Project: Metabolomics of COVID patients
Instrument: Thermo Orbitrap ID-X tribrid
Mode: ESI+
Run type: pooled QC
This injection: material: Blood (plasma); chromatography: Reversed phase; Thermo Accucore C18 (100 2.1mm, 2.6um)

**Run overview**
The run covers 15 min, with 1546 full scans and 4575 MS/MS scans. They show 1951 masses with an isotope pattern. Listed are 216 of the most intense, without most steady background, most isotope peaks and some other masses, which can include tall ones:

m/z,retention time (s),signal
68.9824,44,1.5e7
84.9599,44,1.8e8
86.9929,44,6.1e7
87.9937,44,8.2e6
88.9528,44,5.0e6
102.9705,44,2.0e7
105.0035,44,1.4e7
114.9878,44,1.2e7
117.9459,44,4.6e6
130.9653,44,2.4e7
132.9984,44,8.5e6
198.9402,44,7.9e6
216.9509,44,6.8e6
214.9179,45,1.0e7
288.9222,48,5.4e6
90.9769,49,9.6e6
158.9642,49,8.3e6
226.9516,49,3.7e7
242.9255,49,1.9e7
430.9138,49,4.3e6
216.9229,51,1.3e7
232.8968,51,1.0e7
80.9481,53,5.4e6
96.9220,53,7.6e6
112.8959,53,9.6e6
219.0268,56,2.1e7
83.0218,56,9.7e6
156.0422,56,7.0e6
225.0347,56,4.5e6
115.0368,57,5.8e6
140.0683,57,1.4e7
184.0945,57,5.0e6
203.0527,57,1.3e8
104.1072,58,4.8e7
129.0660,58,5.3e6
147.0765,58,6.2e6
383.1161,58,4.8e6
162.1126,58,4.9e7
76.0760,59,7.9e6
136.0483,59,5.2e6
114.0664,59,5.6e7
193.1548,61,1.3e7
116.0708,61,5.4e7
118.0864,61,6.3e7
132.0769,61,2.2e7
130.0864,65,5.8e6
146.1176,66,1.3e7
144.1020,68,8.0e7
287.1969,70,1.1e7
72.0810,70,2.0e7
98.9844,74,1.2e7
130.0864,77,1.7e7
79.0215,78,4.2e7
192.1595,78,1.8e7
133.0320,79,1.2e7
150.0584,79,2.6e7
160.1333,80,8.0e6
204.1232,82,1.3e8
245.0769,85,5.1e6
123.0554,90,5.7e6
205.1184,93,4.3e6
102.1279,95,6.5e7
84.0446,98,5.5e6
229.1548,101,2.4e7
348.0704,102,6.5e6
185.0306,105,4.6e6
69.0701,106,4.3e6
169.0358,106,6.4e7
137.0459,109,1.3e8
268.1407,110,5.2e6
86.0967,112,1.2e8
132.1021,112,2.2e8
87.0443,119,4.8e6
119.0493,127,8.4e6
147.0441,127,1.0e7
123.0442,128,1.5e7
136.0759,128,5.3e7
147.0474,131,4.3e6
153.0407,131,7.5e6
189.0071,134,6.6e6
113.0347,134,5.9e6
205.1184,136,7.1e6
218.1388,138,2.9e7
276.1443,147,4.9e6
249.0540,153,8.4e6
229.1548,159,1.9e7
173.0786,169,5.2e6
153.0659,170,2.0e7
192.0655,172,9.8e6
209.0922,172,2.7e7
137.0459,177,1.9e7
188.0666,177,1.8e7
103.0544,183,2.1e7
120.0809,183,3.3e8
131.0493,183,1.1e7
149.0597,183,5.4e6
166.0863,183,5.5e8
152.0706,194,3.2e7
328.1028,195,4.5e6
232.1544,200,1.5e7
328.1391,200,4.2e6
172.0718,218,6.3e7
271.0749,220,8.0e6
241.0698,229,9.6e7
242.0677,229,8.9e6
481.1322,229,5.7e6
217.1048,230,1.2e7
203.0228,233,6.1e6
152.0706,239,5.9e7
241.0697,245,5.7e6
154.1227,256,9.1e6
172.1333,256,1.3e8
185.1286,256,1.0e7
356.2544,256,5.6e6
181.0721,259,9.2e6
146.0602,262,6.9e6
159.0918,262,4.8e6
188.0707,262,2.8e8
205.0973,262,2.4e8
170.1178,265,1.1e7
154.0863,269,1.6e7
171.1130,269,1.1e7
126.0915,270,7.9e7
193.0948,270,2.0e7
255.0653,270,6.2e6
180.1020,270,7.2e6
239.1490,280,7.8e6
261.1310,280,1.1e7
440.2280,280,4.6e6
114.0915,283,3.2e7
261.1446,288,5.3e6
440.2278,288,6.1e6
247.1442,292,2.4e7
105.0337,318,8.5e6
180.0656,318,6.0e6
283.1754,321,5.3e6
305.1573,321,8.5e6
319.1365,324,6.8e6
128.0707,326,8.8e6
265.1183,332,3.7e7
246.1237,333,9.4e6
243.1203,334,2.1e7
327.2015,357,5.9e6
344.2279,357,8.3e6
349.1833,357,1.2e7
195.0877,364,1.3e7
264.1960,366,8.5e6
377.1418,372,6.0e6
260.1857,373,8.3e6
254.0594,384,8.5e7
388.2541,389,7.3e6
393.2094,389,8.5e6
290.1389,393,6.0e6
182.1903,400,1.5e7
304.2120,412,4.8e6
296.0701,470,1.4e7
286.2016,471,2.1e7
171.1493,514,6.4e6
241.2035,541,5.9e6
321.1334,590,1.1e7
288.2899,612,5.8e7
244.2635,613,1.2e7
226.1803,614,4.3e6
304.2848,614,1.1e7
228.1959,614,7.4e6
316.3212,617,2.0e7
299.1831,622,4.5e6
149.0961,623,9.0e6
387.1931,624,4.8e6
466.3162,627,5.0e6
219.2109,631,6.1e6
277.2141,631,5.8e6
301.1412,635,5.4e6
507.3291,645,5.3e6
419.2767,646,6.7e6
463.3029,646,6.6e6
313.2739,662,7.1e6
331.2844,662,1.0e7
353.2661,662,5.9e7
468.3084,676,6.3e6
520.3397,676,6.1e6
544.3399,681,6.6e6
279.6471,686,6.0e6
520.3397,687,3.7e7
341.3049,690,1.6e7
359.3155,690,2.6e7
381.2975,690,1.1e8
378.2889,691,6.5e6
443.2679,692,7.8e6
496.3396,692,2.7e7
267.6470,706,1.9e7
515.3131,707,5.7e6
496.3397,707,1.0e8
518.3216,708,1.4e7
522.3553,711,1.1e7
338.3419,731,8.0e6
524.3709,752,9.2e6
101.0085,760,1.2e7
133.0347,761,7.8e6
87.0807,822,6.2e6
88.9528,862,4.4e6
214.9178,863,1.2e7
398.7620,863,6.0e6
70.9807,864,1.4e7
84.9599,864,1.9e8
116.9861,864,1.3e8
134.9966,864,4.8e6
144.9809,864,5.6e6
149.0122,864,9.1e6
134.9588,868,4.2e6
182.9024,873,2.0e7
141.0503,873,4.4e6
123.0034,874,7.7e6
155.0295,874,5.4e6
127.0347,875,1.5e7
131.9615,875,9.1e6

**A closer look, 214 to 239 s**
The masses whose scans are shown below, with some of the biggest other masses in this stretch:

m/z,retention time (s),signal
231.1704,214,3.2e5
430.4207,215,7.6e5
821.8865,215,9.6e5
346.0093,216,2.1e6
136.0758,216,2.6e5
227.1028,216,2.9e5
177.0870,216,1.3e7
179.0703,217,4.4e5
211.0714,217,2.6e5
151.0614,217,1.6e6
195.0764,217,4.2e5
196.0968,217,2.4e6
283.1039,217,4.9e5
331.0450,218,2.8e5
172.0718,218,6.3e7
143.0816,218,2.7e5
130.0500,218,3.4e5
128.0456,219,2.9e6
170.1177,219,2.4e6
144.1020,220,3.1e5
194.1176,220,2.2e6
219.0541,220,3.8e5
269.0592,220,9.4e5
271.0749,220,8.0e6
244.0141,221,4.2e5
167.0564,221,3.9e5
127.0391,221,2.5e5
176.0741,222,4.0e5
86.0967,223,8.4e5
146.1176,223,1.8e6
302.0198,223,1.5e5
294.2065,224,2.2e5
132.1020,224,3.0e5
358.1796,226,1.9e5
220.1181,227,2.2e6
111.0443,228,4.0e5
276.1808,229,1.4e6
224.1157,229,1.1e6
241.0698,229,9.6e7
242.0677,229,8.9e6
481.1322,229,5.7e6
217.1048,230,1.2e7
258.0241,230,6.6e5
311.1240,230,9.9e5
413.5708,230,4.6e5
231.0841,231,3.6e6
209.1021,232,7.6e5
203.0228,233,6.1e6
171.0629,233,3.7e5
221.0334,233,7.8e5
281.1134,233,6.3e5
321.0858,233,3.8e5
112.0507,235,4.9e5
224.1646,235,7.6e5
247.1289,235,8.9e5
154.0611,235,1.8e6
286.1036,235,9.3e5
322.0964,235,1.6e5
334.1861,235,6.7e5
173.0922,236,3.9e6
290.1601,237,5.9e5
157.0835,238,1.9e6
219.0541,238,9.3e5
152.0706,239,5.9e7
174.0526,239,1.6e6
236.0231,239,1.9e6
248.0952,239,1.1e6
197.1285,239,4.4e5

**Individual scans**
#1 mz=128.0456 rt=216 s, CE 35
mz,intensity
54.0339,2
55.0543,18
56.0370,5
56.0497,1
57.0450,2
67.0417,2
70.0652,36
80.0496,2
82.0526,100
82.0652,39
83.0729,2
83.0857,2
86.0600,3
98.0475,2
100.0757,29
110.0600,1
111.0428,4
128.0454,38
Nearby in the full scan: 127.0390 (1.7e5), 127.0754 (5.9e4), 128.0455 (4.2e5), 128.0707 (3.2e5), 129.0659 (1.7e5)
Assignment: Ion formula C4H6N3O2+; adduct and structure open. Possibly formed in the source. The spectrum may be mixed.

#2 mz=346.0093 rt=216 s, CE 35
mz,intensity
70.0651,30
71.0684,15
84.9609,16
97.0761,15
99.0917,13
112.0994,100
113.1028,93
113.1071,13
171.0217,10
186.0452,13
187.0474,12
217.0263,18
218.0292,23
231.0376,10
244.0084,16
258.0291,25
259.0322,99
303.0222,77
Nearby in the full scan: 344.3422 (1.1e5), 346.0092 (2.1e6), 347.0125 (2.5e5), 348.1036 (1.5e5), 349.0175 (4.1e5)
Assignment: Small ions: 113.1071 C6H13N2+, 99.0917 C5H11N2+, 97.0761 C5H9N2+, 70.0651 C4H8N+. Possible markers: 70.0651 (proline immonium).

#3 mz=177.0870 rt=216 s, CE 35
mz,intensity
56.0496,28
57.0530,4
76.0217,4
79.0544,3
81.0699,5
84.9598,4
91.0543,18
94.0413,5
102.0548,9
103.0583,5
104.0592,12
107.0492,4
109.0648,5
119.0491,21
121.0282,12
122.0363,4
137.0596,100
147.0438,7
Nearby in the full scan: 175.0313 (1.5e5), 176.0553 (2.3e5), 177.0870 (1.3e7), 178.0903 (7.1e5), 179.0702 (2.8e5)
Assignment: Ion formula C6H13N2O4+; adduct and structure open. This scan alone may not settle the call. Some main peaks are unassigned, so the spectrum may be mixed.

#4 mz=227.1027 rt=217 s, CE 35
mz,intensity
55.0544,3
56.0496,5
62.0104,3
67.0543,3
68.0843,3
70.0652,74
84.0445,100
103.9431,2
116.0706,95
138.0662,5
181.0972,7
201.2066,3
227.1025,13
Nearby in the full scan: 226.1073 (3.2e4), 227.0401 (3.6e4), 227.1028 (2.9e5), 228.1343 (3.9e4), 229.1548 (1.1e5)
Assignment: Tentatively PyroGlu-Pro, O=C1CCC(C(=O)N2CCCC2C(=O)O)N1 or a related isomer (C10H14N2O4, [M+H]+). Confidence 0.58.
Peaks: 56.0496 = C3H6N+; 70.0652 = C4H8N+; 84.0445 = C4H6NO+; 116.0706 = C5H10NO2+; 181.0972 = C9H13N2O2+ (loss of CH2O2); 227.1025 = C10H15N2O4+ precursor

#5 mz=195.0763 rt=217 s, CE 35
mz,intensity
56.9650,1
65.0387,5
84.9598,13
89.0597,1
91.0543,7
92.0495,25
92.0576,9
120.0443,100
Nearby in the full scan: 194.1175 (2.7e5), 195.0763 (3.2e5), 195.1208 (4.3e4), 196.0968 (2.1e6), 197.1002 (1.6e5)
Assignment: Likely 4-Aminohippuric acid, Nc1ccc(C(=O)NCC(=O)O)cc1 (C9H10N2O3, [M+H]+). Confidence 0.75.
Peaks: 65.0387 = C5H5+; 91.0543 = C7H7+; 92.0495 = C6H6N+ (*c1ccc(N)cc1); 120.0443 = C7H6NO+ (*C(=O)c1ccc(N)cc1)
Ranked candidates for C9H10N2O3 [M+H]+: 0.75 4-Aminohippuric acid, Nc1ccc(C(=O)NCC(=O)O)cc1; 0.06 2-Aminohippuric acid, Nc1ccccc1C(=O)NCC(=O)O; 0.19 something else

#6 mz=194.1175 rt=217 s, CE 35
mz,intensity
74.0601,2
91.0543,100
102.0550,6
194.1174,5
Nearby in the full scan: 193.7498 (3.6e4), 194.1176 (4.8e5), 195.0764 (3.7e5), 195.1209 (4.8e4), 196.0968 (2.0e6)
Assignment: Ion formula C11H16NO2+; adduct and structure open. Confidence 0.99.
Peaks: 91.0543 = C7H7+; 102.0550 = C4H8NO2+ (loss of C7H8); 194.1174 = C11H16NO2+ precursor

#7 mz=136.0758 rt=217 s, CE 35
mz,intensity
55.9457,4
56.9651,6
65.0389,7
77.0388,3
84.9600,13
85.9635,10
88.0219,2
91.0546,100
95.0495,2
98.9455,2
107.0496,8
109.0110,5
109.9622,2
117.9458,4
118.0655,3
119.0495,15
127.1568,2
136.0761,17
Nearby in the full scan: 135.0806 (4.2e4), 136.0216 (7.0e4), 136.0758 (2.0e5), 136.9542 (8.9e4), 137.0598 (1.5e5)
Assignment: Ion formula C8H10NO+; adduct and structure open. Confidence 1.00.
Peaks: 65.0389 = C5H5+ (loss of C3H5NO); 91.0546 = C7H7+ (loss of CH3NO); 107.0496 = C7H7O+ (loss of CH3N); 119.0495 = C8H7O+ (loss of NH3); 136.0761 = C8H10NO+ precursor

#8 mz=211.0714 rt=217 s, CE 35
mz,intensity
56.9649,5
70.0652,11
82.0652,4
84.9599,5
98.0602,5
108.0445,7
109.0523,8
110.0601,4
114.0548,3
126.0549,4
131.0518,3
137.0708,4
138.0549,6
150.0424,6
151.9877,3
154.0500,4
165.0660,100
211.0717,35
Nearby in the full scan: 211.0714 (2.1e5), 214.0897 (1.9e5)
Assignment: Tentatively 2-[(1-methyl-6-oxopyridine-3-carbonyl)amino]acetic acid, Cn1cc(C(=O)NCC(=O)O)ccc1=O (C9H10N2O4, [M+H]+). Confidence 0.59.
Peaks: 70.0652 = C4H8N+; 82.0652 = C5H8N+; 98.0602 = C5H8NO+; 108.0445 = C6H6NO+; 110.0601 = C6H8NO+; 126.0549 = C6H8NO2+ (loss of C3H3NO2); 138.0549 = C7H8NO2+ (loss of C2H3NO2); 154.0500 = C7H8NO3+ (loss of C2H3NO); 165.0660 = C8H9N2O2+ (loss of CH2O2); 211.0717 = C9H11N2O4+ precursor
Ranked candidates for C9H10N2O4 [M+H]+: 0.59 2-[(1-methyl-6-oxopyridine-3-carbonyl)amino]acetic acid, Cn1cc(C(=O)NCC(=O)O)ccc1=O; 0.41 something else

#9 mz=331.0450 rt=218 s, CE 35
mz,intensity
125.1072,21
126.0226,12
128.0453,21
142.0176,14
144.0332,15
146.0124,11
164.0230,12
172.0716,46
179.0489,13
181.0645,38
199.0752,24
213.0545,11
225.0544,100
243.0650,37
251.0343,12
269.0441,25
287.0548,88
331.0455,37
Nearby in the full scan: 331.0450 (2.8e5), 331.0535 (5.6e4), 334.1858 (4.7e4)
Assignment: Likely calcium adduct ion: CaC10H15N2O8+. Confidence 0.71.

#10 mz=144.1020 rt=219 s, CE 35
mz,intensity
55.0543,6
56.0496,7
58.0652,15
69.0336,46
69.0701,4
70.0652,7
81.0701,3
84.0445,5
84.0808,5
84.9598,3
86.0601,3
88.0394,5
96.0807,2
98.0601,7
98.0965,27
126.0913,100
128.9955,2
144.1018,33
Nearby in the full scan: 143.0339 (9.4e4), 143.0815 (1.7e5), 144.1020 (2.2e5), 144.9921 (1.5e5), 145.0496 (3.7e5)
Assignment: Ion formula C7H14NO2+; adduct and structure open. Confidence 1.00.
Peaks: 55.0543 = C4H7+ (loss of C3H7NO2); 56.0496 = C3H6N+ (loss of C4H8O2); 58.0652 = C3H8N+ (loss of C4H6O2); 69.0336 = C4H5O+ (loss of C3H9NO); 70.0652 = C4H8N+ (loss of C3H6O2); 84.0445 = C4H6NO+ (loss of C3H8O); 84.0808 = C5H10N+ (loss of C2H4O2); 88.0394 = C3H6NO2+ (loss of C4H8); 98.0601 = C5H8NO+ (loss of C2H6O); 98.0965 = C6H12N+ (loss of CH2O2); 126.0913 = C7H12NO+ (loss of H2O); 144.1018 = C7H14NO2+ precursor

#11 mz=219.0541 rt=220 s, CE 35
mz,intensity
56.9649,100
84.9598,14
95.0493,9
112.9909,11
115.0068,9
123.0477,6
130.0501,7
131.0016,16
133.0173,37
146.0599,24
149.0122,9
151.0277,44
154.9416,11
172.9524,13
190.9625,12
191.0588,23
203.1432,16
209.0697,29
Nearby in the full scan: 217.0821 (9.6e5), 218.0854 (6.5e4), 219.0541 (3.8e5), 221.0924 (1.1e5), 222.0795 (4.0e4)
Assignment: Neutral losses: CO to 191.0588. Small ions: 130.0501 C5H8NO3+, 95.0493 C6H7O+.

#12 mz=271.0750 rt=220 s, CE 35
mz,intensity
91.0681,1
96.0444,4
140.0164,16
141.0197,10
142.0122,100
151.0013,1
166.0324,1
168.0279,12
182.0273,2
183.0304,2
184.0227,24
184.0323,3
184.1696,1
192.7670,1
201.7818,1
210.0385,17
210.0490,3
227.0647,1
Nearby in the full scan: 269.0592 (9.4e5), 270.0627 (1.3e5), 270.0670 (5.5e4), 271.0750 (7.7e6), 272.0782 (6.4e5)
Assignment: Ion formula C11H15N2O4S+; adduct and structure open. This scan alone may not settle the call.

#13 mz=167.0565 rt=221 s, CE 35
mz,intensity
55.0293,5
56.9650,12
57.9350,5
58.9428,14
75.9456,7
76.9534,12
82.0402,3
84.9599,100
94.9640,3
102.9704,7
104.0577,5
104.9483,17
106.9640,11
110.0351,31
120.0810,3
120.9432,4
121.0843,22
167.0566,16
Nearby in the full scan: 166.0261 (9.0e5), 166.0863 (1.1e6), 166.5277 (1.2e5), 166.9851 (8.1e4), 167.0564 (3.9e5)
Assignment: Best ion formula, uncertain: C6H7N4O2+. Some main peaks are unassigned, so the spectrum may be mixed.

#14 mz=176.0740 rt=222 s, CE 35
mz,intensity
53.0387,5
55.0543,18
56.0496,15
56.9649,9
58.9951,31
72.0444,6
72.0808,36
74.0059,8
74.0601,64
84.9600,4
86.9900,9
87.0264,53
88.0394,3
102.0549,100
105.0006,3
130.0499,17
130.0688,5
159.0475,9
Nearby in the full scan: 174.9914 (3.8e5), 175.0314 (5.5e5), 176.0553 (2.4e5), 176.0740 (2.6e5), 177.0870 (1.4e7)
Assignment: Likely formula C7H13NO2S ([M+H]+, ion C7H14NO2S+). Confidence 0.99. Likely class: Carboxylic acids and derivatives.
Peaks: 53.0387 = C4H5+; 55.0543 = C4H7+; 56.0496 = C3H6N+; 58.9951 = C2H3S+; 72.0444 = C3H6NO+; 72.0808 = C4H10N+; 74.0059 = C2H4NS+; 74.0601 = C3H8NO+; 86.9900 = C3H3OS+ (loss of C4H11NO); 87.0264 = C4H7S+ (loss of C3H7NO2); 102.0549 = C4H8NO2+ (loss of C3H6S); 130.0688 = C6H12NS+ (loss of CH2O2); 159.0475 = C7H11O2S+ (loss of NH3)
Ranked candidates for C7H13NO2S [M+H]+: 0.28 2-propyl-1,3-thiazolidine-4-carboxylic acid, CCCC1NC(C(=O)O)CS1; 0.72 something else

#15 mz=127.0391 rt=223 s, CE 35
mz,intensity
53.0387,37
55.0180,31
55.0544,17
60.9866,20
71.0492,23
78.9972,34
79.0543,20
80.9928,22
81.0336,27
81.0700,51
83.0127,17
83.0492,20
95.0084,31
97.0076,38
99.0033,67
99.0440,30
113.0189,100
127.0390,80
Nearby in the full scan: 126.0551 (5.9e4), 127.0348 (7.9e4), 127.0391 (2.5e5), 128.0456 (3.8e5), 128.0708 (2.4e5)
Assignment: Best ion formula, uncertain: C6H7O3+. Some main peaks are unassigned, so the spectrum may be mixed.

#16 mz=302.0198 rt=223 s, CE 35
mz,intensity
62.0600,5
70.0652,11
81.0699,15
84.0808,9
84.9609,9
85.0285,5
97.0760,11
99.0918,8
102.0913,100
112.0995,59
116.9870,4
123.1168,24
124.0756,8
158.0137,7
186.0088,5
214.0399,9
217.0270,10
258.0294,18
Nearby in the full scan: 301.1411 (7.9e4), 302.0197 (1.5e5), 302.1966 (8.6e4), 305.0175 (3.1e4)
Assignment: Neutral losses: CO2 to 258.0294. Small ions: 99.0918 C5H11N2+, 97.0760 C5H9N2+, 85.0285 C4H5O2+, 84.0808 C5H10N+, 81.0699 C6H9+, 70.0652 C4H8N+.

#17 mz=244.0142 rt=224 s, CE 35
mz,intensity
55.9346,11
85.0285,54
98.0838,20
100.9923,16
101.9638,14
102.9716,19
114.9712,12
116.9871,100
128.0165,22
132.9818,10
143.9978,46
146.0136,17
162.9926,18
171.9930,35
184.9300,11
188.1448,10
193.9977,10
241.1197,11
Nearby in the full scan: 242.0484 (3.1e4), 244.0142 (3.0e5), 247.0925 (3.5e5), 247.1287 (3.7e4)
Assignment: Likely iron adduct ion: FeC7H12N2O4+. Confidence 0.76.

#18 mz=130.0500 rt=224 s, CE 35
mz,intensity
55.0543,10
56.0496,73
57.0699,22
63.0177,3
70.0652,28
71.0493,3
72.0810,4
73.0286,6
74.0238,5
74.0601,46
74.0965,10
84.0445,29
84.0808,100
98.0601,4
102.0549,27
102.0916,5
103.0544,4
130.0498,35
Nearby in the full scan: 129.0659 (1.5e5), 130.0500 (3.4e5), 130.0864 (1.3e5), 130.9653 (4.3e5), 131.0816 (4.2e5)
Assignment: Ion formula C5H8NO3+; adduct and structure open. Confidence 0.95.
Peaks: 55.0543 = C4H7+ (loss of CHNO3); 56.0496 = C3H6N+ (loss of C2H2O3); 73.0286 = C3H5O2+ (loss of C2H3NO); 74.0238 = C2H4NO2+ (loss of C3H4O); 74.0601 = C3H8NO+ (loss of C2O2); 84.0445 = C4H6NO+ (loss of CH2O2); 102.0549 = C4H8NO2+ (loss of CO); 130.0498 = C5H8NO3+ precursor

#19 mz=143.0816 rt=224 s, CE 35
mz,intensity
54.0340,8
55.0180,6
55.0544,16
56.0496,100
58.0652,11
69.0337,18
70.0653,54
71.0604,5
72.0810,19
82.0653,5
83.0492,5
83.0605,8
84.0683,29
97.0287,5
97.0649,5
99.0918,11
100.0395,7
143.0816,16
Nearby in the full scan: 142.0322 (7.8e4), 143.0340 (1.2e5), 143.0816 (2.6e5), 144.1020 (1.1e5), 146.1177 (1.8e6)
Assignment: Tentatively 1,5,6,7,8,8a-hexahydro-[1,3]oxazolo[3,4-a]pyrazin-3-one, O=C1OCC2CNCCN12 or a related isomer (C6H10N2O2, [M+H]+). Confidence 0.52.
Peaks: 54.0340 = C3H4N+ (loss of C3H7NO2); 55.0180 = C3H3O+ (loss of C3H8N2O); 55.0544 = C4H7+ (loss of C2H4N2O2); 56.0496 = C3H6N+ (loss of C3H5NO2); 58.0652 = C3H8N+ (loss of C3H3NO2); 69.0337 = C4H5O+ (loss of C2H6N2O); 70.0653 = C4H8N+ (loss of C2H3NO2); 71.0604 = C3H7N2+ (loss of C3H4O2); 72.0810 = C4H10N+ (loss of C2HNO2); 82.0653 = C5H8N+ (loss of CH3NO2); 83.0492 = C5H7O+ (loss of CH4N2O); 83.0605 = C4H7N2+ (loss of C2H4O2); 97.0287 = C5H5O2+ (loss of CH6N2); 99.0918 = C5H11N2+ (loss of CO2); 100.0395 = C4H6NO2+ (loss of C2H5N); 143.0816 = C6H11N2O2+ precursor
Ranked candidates for C6H10N2O2 [M+H]+: 0.43 1,5,6,7,8,8a-hexahydro-[1,3]oxazolo[3,4-a]pyrazin-3-one, O=C1OCC2CNCCN12; 0.57 something else

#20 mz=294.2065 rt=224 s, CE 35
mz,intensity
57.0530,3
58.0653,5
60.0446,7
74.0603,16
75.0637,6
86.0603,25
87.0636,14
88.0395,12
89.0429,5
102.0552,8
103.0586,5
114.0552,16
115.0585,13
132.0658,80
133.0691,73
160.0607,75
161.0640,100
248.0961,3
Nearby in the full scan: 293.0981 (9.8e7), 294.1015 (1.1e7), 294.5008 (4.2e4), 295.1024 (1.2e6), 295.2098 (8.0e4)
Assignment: Best ion formula, uncertain: C17H28NO3+. Some main peaks are unassigned, so the spectrum may be mixed. The spectrum may be mixed.

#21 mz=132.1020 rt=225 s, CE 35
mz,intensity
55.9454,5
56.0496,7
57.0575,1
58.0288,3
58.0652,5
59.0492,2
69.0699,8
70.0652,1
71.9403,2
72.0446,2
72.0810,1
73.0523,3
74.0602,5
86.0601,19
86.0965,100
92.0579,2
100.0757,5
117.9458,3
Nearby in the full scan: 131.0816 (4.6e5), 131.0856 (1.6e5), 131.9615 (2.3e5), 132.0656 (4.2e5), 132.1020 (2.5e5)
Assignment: Tentatively Isoleucine, CCC(C)C(N)C(=O)O or a related isomer (C6H13NO2, [M+H]+). Confidence 0.50. Likely class: Carboxylic acids and derivatives. The spectrum may be mixed.
Peaks: 56.0496 = C3H6N+ (loss of C3H8O2); 58.0652 = C3H8N+ (loss of C3H6O2); 69.0699 = C5H9+ (loss of CH5NO2); 74.0602 = C3H8NO+ (loss of C3H6O); 86.0601 = C4H8NO+ (loss of C2H6O); 86.0965 = C5H12N+ (loss of CH2O2); 100.0757 = C5H10NO+ (loss of CH4O)

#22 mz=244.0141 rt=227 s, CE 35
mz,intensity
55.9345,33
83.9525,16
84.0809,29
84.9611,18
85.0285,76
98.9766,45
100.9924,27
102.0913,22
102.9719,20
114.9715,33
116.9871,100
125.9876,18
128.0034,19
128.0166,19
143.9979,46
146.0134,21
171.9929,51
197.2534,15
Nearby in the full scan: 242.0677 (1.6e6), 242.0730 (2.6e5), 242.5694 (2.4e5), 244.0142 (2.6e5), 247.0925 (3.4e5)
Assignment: Likely iron adduct ion: FeC7H12N2O4+. Confidence 0.71.

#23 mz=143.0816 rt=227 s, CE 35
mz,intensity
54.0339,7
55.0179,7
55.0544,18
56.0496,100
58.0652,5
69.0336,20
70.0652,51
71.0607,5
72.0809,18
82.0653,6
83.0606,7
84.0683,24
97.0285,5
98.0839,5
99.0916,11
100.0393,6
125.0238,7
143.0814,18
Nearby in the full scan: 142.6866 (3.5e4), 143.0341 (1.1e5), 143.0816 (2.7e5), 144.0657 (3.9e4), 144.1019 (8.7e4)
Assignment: Tentatively 1,5,6,7,8,8a-hexahydro-[1,3]oxazolo[3,4-a]pyrazin-3-one, O=C1OCC2CNCCN12 or a related isomer (C6H10N2O2, [M+H]+). Confidence 0.52.
Peaks: 54.0339 = C3H4N+ (loss of C3H7NO2); 55.0179 = C3H3O+ (loss of C3H8N2O); 55.0544 = C4H7+ (loss of C2H4N2O2); 56.0496 = C3H6N+ (loss of C3H5NO2); 58.0652 = C3H8N+ (loss of C3H3NO2); 69.0336 = C4H5O+ (loss of C2H6N2O); 70.0652 = C4H8N+ (loss of C2H3NO2); 71.0607 = C3H7N2+ (loss of C3H4O2); 72.0809 = C4H10N+ (loss of C2HNO2); 82.0653 = C5H8N+ (loss of CH3NO2); 83.0606 = C4H7N2+ (loss of C2H4O2); 97.0285 = C5H5O2+ (loss of CH6N2); 99.0916 = C5H11N2+ (loss of CO2); 100.0393 = C4H6NO2+ (loss of C2H5N); 143.0814 = C6H11N2O2+ precursor
Ranked candidates for C6H10N2O2 [M+H]+: 0.42 1,5,6,7,8,8a-hexahydro-[1,3]oxazolo[3,4-a]pyrazin-3-one, O=C1OCC2CNCCN12; 0.58 something else

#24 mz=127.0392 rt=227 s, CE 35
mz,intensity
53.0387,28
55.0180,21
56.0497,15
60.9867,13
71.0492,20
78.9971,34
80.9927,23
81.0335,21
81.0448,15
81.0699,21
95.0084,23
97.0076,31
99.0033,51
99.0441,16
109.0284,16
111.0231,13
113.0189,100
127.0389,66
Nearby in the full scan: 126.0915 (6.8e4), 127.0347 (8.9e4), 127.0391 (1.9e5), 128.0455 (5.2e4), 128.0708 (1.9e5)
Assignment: Best ion formula, uncertain: C6H7O3+. Some main peaks are unassigned, so the spectrum may be mixed.

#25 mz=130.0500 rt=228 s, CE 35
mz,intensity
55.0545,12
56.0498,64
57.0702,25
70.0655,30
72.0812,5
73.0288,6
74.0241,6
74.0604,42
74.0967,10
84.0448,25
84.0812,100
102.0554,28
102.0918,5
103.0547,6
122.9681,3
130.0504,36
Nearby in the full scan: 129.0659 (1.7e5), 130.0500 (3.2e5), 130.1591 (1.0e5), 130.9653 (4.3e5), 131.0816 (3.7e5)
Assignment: Ion formula C5H8NO3+; adduct and structure open. Confidence 0.95. Likely class: Carboxylic acids and derivatives.
Peaks: 55.0545 = C4H7+ (loss of CHNO3); 56.0498 = C3H6N+ (loss of C2H2O3); 73.0288 = C3H5O2+ (loss of C2H3NO); 74.0241 = C2H4NO2+ (loss of C3H4O); 74.0604 = C3H8NO+ (loss of C2O2); 84.0448 = C4H6NO+ (loss of CH2O2); 102.0554 = C4H8NO2+ (loss of CO); 130.0504 = C5H8NO3+ precursor

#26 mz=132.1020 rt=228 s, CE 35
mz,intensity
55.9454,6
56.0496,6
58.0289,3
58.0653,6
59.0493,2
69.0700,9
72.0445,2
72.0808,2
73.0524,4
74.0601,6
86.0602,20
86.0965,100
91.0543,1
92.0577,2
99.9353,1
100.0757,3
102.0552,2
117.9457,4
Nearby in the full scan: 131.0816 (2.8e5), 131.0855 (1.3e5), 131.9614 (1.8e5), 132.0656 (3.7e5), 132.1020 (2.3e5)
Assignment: Tentatively Isoleucine, CCC(C)C(N)C(=O)O or a related isomer (C6H13NO2, [M+H]+). Confidence 0.50. Likely class: Carboxylic acids and derivatives. The spectrum may be mixed.
Peaks: 56.0496 = C3H6N+ (loss of C3H8O2); 58.0653 = C3H8N+ (loss of C3H6O2); 69.0700 = C5H9+ (loss of CH5NO2); 74.0601 = C3H8NO+ (loss of C3H6O); 86.0602 = C4H8NO+ (loss of C2H6O); 86.0965 = C5H12N+ (loss of CH2O2)

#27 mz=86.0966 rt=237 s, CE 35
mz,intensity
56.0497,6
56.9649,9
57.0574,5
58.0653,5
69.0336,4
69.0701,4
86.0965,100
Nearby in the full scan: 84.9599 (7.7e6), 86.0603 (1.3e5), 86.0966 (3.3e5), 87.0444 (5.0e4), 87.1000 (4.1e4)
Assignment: Ion formula C5H12N+; adduct and structure open. Possibly formed in the source. Confidence 1.00.
Peaks: 56.0497 = C3H6N+ (loss of C2H6); 58.0653 = C3H8N+ (loss of C2H4); 69.0701 = C5H9+ (loss of NH3); 86.0965 = C5H12N+ precursor

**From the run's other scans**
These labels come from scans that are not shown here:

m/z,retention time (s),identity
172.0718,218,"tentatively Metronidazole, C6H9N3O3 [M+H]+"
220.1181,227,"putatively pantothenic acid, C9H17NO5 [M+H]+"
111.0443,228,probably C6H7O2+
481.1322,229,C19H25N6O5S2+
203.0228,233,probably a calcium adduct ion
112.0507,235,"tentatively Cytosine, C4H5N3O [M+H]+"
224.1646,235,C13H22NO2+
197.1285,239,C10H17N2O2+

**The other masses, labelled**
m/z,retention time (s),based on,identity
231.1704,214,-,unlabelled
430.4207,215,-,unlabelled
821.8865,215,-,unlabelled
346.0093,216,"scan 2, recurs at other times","unlabelled (perhaps background, or a peak's tail)"
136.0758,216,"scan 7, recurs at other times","C8H10NO+ (perhaps background, or a peak's tail)"
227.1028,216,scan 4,"tentatively PyroGlu-Pro or an isomer, C10H14N2O4 [M+H]+"
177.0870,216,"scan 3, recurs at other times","probably C6H13N2O4+ (the spectrum may be mixed) (perhaps background, or a peak's tail)"
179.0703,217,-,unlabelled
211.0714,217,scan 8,"tentatively 2-[(1-methyl-6-oxopyridine-3-carbonyl)amino]acetic acid, C9H10N2O4 [M+H]+"
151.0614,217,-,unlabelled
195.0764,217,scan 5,"likely 4-Aminohippuric acid, C9H10N2O3 [M+H]+"
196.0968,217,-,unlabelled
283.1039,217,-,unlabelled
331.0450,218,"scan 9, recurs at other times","probably a calcium adduct ion (perhaps background, or a peak's tail)"
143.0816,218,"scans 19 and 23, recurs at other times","tentatively 1,5,6,7,8,8a-hexahydro-[1,3]oxazolo[3,4-a]pyrazin-3-one or an isomer, C6H10N2O2 [M+H]+ (perhaps background, or a peak's tail)"
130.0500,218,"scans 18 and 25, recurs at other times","C5H8NO3+ (perhaps background, or a peak's tail)"
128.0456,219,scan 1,probably C4H6N3O2+ (the spectrum may be mixed)
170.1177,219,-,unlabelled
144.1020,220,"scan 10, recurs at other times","C7H14NO2+ (perhaps background, or a peak's tail)"
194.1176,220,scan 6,C11H16NO2+
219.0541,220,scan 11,unlabelled
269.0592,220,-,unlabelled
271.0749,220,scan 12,probably C11H15N2O4S+
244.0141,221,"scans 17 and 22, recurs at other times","probably an iron adduct ion (perhaps background, or a peak's tail)"
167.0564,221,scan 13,tentatively C6H7N4O2+ (the spectrum may be mixed)
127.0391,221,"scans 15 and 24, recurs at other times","tentatively C6H7O3+ (the spectrum may be mixed) (perhaps background, or a peak's tail)"
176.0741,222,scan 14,probably C7H13NO2S [M+H]+
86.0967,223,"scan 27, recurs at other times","C5H12N+ (perhaps background, or a peak's tail)"
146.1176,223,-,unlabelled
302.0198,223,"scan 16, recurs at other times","unlabelled (perhaps background, or a peak's tail)"
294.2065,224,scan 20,tentatively C17H28NO3+ (the spectrum may be mixed)
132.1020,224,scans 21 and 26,"tentatively Isoleucine or an isomer, C6H13NO2 [M+H]+ (the spectrum may be mixed)"
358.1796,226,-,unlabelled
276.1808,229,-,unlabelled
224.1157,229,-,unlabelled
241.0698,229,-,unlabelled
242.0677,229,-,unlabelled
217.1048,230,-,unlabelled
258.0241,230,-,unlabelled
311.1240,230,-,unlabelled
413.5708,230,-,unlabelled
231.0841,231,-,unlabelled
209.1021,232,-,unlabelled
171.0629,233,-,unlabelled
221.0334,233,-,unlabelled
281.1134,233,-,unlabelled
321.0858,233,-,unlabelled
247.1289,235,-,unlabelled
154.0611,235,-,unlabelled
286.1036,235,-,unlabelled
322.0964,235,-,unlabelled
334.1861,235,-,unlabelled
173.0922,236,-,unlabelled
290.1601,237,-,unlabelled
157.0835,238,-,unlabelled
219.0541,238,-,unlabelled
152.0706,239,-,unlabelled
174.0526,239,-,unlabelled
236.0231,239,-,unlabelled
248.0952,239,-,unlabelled